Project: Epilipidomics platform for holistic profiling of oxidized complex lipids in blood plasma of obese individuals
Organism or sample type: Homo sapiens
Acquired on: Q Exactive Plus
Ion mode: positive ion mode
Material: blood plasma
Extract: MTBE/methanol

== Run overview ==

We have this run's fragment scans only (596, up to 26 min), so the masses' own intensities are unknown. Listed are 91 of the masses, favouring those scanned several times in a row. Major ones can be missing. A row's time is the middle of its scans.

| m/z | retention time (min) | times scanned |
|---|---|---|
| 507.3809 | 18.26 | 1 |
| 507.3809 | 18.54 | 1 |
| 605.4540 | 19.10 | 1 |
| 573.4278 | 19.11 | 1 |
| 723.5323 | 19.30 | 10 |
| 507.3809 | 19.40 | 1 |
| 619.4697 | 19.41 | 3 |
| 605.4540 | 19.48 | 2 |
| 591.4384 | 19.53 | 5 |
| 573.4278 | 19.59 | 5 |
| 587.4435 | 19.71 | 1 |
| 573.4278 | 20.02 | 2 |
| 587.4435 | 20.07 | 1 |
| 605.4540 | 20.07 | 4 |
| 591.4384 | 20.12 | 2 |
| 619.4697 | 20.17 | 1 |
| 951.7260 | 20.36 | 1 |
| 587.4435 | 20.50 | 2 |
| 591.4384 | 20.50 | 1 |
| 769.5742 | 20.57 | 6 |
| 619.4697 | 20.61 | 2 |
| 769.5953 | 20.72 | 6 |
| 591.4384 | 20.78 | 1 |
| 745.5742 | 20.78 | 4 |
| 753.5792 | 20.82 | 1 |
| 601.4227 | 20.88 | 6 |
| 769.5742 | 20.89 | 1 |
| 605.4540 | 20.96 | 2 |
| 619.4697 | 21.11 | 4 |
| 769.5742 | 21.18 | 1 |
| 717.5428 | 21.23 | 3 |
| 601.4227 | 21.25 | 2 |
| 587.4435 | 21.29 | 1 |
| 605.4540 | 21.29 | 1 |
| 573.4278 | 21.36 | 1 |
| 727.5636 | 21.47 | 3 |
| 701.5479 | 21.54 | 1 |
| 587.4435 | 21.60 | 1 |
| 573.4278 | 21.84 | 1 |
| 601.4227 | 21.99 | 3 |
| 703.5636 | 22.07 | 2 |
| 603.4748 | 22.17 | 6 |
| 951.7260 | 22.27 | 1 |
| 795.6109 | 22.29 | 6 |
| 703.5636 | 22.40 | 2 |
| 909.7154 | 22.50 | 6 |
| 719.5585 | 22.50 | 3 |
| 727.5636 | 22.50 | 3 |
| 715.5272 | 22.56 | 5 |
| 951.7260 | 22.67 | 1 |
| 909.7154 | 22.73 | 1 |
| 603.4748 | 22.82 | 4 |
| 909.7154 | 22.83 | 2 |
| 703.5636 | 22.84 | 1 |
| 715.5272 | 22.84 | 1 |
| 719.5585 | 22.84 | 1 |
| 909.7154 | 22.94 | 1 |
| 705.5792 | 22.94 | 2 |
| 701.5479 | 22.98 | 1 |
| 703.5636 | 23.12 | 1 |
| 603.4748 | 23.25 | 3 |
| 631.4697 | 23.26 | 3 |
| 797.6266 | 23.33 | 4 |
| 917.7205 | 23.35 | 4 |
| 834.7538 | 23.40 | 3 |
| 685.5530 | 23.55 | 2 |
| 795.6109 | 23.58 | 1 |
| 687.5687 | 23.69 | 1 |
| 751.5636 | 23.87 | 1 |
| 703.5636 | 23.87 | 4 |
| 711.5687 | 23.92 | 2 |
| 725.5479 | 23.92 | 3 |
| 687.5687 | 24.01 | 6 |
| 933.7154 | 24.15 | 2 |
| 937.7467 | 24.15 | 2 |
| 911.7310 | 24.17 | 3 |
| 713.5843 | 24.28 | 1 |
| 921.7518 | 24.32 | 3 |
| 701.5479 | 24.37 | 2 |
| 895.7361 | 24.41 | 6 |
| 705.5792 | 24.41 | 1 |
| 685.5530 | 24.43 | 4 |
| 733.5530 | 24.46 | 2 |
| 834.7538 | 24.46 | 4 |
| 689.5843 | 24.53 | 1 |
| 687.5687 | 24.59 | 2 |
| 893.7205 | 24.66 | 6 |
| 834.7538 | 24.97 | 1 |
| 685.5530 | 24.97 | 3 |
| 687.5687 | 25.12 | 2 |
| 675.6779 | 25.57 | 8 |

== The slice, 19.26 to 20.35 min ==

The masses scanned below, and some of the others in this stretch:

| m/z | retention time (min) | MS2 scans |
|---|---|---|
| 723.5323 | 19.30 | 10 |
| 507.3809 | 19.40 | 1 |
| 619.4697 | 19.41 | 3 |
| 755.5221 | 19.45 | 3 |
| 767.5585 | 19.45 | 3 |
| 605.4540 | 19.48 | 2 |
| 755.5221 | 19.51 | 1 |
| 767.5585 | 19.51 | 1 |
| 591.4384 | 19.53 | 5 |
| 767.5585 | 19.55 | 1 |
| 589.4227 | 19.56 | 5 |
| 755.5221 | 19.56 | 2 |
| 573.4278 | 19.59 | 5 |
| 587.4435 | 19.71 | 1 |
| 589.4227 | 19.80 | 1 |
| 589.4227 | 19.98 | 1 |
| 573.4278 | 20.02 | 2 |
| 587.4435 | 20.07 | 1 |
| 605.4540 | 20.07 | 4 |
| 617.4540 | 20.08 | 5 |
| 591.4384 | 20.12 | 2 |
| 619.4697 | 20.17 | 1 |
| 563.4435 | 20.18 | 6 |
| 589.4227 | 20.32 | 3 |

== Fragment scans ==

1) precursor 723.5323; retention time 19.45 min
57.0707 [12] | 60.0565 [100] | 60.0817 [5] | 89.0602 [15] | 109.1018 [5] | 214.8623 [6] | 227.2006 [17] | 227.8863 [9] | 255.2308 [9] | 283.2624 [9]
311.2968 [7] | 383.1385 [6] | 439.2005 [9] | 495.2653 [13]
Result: Small ions: 109.1018 C8H13+, 89.0602 C4H9O2+.

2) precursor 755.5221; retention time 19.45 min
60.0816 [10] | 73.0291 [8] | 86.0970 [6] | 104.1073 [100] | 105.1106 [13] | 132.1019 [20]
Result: Small ions: 104.1073 C5H14NO+, 86.0970 C5H12N+, 73.0291 C3H5O2+. Often a marker: 104.1073 (choline); isomers are possible.

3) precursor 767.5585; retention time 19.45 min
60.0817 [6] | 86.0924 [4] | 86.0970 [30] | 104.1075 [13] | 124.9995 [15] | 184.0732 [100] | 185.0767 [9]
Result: Small ions: 104.1075 C5H14NO+, 86.0970 C5H12N+.

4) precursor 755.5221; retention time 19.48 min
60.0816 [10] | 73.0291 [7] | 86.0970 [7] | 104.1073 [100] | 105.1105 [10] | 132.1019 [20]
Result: Small ions: 104.1073 C5H14NO+, 86.0970 C5H12N+, 73.0291 C3H5O2+. Often a marker: 104.1073 (choline); isomers are possible.

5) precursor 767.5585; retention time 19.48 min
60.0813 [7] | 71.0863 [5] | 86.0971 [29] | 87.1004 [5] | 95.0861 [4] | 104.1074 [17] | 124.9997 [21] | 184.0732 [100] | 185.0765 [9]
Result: Small ions: 104.1074 C5H14NO+, 86.0971 C5H12N+, 60.0813 C3H10N+. Often a marker: 104.1074 (choline); isomers are possible.

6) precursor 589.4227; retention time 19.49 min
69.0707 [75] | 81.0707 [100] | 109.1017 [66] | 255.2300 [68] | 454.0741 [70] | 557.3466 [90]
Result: C32H62O7P+; most likely C32H63O8P as [M+H-H2O]+. No structure assigned. A better scan would help confirm this. Confidence 0.77.
Fragment ions: 109.1017 C8H13+; 81.0707 C6H9+; 69.0707 C5H9+

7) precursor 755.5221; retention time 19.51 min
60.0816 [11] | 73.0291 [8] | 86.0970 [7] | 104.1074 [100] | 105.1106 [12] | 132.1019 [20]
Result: Small ions: 104.1074 C5H14NO+, 86.0970 C5H12N+, 73.0291 C3H5O2+. Often a marker: 104.1074 (choline); isomers are possible.

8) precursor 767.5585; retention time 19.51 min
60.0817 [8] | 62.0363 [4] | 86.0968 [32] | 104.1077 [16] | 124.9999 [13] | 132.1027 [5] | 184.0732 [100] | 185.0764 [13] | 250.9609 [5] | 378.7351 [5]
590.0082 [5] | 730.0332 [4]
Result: Small ions: 104.1077 C5H14NO+, 86.0968 C5H12N+. Often a marker: 104.1077 (choline); isomers are possible.

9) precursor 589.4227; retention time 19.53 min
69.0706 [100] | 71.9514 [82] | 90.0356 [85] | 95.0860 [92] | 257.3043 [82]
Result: Ion formula probably C32H62O7P+. A better scan would help confirm this.

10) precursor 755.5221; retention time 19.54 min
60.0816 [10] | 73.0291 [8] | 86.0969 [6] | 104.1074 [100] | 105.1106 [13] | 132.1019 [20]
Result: Small ions: 104.1074 C5H14NO+, 86.0969 C5H12N+, 73.0291 C3H5O2+. Often a marker: 104.1074 (choline); isomers are possible.

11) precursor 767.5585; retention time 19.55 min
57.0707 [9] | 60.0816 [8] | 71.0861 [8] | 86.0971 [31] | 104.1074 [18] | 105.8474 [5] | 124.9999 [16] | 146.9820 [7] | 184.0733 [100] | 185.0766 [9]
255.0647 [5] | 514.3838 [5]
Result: Small ions: 104.1074 C5H14NO+, 86.0971 C5H12N+, 71.0861 C5H11+. Often a marker: 104.1074 (choline); isomers are possible.

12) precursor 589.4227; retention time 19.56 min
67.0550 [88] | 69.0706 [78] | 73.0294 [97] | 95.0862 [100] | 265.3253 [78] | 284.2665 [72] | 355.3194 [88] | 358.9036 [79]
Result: C32H62O7P+; most likely C32H63O8P as [M+H-H2O]+. No structure assigned. A better scan would help confirm this. Confidence 0.77.
Fragment ions: 95.0862 C7H11+; 73.0294 C3H5O2+; 69.0706 C5H9+; 67.0550 C5H7+

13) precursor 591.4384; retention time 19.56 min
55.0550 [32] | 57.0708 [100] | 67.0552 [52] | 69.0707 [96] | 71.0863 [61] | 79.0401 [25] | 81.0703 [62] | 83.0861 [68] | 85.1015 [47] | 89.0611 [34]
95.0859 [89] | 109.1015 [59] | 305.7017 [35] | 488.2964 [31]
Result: Small ions: 109.1015 C8H13+, 95.0859 C7H11+, 85.1015 C6H13+, 83.0861 C6H11+, 81.0703 C6H9+, 71.0863 C5H11+.

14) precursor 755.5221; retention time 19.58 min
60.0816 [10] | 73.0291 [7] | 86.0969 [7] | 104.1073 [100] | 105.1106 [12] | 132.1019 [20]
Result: Small ions: 104.1073 C5H14NO+, 86.0969 C5H12N+, 73.0291 C3H5O2+. Often a marker: 104.1073 (choline); isomers are possible.

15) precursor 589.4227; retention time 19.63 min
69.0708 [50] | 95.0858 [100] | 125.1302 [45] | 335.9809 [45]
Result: Ion formula probably C32H62O7P+. Confidence 0.54.
Fragment ions: 95.0858 C7H11+; 69.0708 C5H9+

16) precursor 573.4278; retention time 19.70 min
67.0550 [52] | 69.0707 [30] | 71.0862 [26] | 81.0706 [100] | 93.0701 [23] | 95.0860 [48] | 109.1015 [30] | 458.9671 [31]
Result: Small ions: 109.1015 C8H13+, 95.0860 C7H11+, 93.0701 C7H9+, 81.0706 C6H9+, 71.0862 C5H11+.

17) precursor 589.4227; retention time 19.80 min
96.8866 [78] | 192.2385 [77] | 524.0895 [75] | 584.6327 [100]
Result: Ion formula probably C32H62O7P+. A better scan would help confirm this. Some main peaks are unassigned, so the spectrum may be mixed.

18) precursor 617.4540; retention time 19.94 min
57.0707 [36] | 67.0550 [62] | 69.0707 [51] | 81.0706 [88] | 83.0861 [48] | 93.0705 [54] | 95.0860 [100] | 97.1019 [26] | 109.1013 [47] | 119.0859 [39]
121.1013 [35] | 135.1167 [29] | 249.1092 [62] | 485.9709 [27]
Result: Small ions: 121.1013 C9H13+, 119.0859 C9H11+, 109.1013 C8H13+, 97.1019 C7H13+, 95.0860 C7H11+, 93.0705 C7H9+, 83.0861 C6H11+, 81.0706 C6H9+.

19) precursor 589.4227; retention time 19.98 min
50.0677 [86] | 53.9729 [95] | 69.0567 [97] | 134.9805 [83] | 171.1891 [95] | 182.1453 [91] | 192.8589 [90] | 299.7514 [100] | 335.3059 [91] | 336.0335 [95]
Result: Ion formula probably C32H62O7P+. A better scan would help confirm this. Some main peaks are unassigned, so the spectrum may be mixed.

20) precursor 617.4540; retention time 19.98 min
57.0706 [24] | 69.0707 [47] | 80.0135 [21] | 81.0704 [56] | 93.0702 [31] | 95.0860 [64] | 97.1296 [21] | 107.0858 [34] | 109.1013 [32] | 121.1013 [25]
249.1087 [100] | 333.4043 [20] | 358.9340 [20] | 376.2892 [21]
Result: Ion formula probably C34H66O7P+. A better scan would help confirm this. Confidence 0.72.
Fragment ions: 121.1013 C9H13+; 109.1013 C8H13+; 107.0858 C8H11+; 95.0860 C7H11+; 93.0702 C7H9+; 81.0704 C6H9+; 69.0707 C5H9+; 57.0706 C4H9+

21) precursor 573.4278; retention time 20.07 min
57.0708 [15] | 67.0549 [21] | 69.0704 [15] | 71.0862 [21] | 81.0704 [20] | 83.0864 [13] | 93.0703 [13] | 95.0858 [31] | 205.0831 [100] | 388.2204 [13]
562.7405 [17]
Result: Ion formula probably C37H58NaO3+. Confidence 0.67.
Fragment ions: 95.0858 C7H11+; 93.0703 C7H9+; 83.0864 C6H11+; 81.0704 C6H9+; 71.0862 C5H11+; 69.0704 C5H9+; 67.0549 C5H7+; 57.0708 C4H9+

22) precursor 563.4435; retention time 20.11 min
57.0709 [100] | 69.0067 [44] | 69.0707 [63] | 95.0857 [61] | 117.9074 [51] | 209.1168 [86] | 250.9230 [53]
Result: Ion formula probably C36H60NaO3+. A better scan would help confirm this.

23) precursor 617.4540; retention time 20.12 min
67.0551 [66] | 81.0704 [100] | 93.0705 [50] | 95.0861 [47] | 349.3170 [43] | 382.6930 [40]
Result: Tentatively the lipid PA 31:0 (C34H67O8P, [M+H-H2O]+). A better scan would help confirm this. Confidence 0.69.
Fragment ions: 95.0861 C7H11+; 93.0705 C7H9+; 81.0704 C6H9+; 67.0551 C5H7+

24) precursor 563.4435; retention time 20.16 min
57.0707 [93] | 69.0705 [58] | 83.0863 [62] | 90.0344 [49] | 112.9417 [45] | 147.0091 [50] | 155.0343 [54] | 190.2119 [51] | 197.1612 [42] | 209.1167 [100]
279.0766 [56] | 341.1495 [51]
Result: C36H60NaO3+; most likely C36H60O3 as [M+Na]+. No structure assigned. A better scan would help confirm this. Confidence 0.73.
Fragment ions: 209.1167 C10H18NaO3+; 83.0863 C6H11+; 69.0705 C5H9+; 57.0707 C4H9+
Chance of each structure for C36H60O3 [M+Na]+: CC(=O)CCCCCCC(=O)OC1CCC2(C)C(=CCC3C2CCC2(C)C(C(C)CCCC(C)C)CCC32)C1 12%; CC(C)CCCC(C)C1CCC2C3CC=C4CC(OC(=O)CCCCCCCC=O)CCC4(C)C3CCC12C 11%; not listed 77%

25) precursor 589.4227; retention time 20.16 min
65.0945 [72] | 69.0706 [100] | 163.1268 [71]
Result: Ion formula probably C32H62O7P+. A better scan would help confirm this.

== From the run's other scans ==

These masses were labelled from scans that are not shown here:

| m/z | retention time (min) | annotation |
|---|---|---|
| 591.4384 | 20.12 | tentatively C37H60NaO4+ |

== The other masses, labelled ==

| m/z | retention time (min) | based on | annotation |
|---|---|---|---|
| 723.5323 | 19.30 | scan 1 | unknown |
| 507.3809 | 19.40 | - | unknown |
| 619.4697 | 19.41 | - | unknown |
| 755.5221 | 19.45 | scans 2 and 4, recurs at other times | unknown (perhaps background, or a peak's tail) |
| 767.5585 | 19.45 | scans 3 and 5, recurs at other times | unknown (perhaps background, or a peak's tail) |
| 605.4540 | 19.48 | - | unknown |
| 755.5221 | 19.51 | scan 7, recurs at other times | unknown (perhaps background, or a peak's tail) |
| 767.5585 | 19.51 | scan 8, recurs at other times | unknown (perhaps background, or a peak's tail) |
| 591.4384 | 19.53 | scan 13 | unknown |
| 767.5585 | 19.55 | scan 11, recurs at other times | unknown (perhaps background, or a peak's tail) |
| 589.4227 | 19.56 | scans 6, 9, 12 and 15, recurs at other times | probably C32H63O8P [M+H-H2O]+ (perhaps background, or a peak's tail) |
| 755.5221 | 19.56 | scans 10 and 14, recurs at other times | unknown (perhaps background, or a peak's tail) |
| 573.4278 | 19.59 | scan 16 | unknown |
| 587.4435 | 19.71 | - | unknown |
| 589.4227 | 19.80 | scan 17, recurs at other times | tentatively C32H62O7P+ (the spectrum may be mixed) (perhaps background, or a peak's tail) |
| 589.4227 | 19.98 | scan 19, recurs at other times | tentatively C32H62O7P+ (the spectrum may be mixed) (perhaps background, or a peak's tail) |
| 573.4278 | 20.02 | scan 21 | tentatively C37H58NaO3+ |
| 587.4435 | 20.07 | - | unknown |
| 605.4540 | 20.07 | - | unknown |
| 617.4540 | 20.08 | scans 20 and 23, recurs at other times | tentatively PA 31:0, C34H67O8P [M+H-H2O]+ (perhaps background, or a peak's tail) |
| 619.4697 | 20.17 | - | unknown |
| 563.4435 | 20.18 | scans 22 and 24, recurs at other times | probably C36H60O3 [M+Na]+ (perhaps background, or a peak's tail) |
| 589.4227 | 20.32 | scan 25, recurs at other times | tentatively C32H62O7P+ (perhaps background, or a peak's tail) |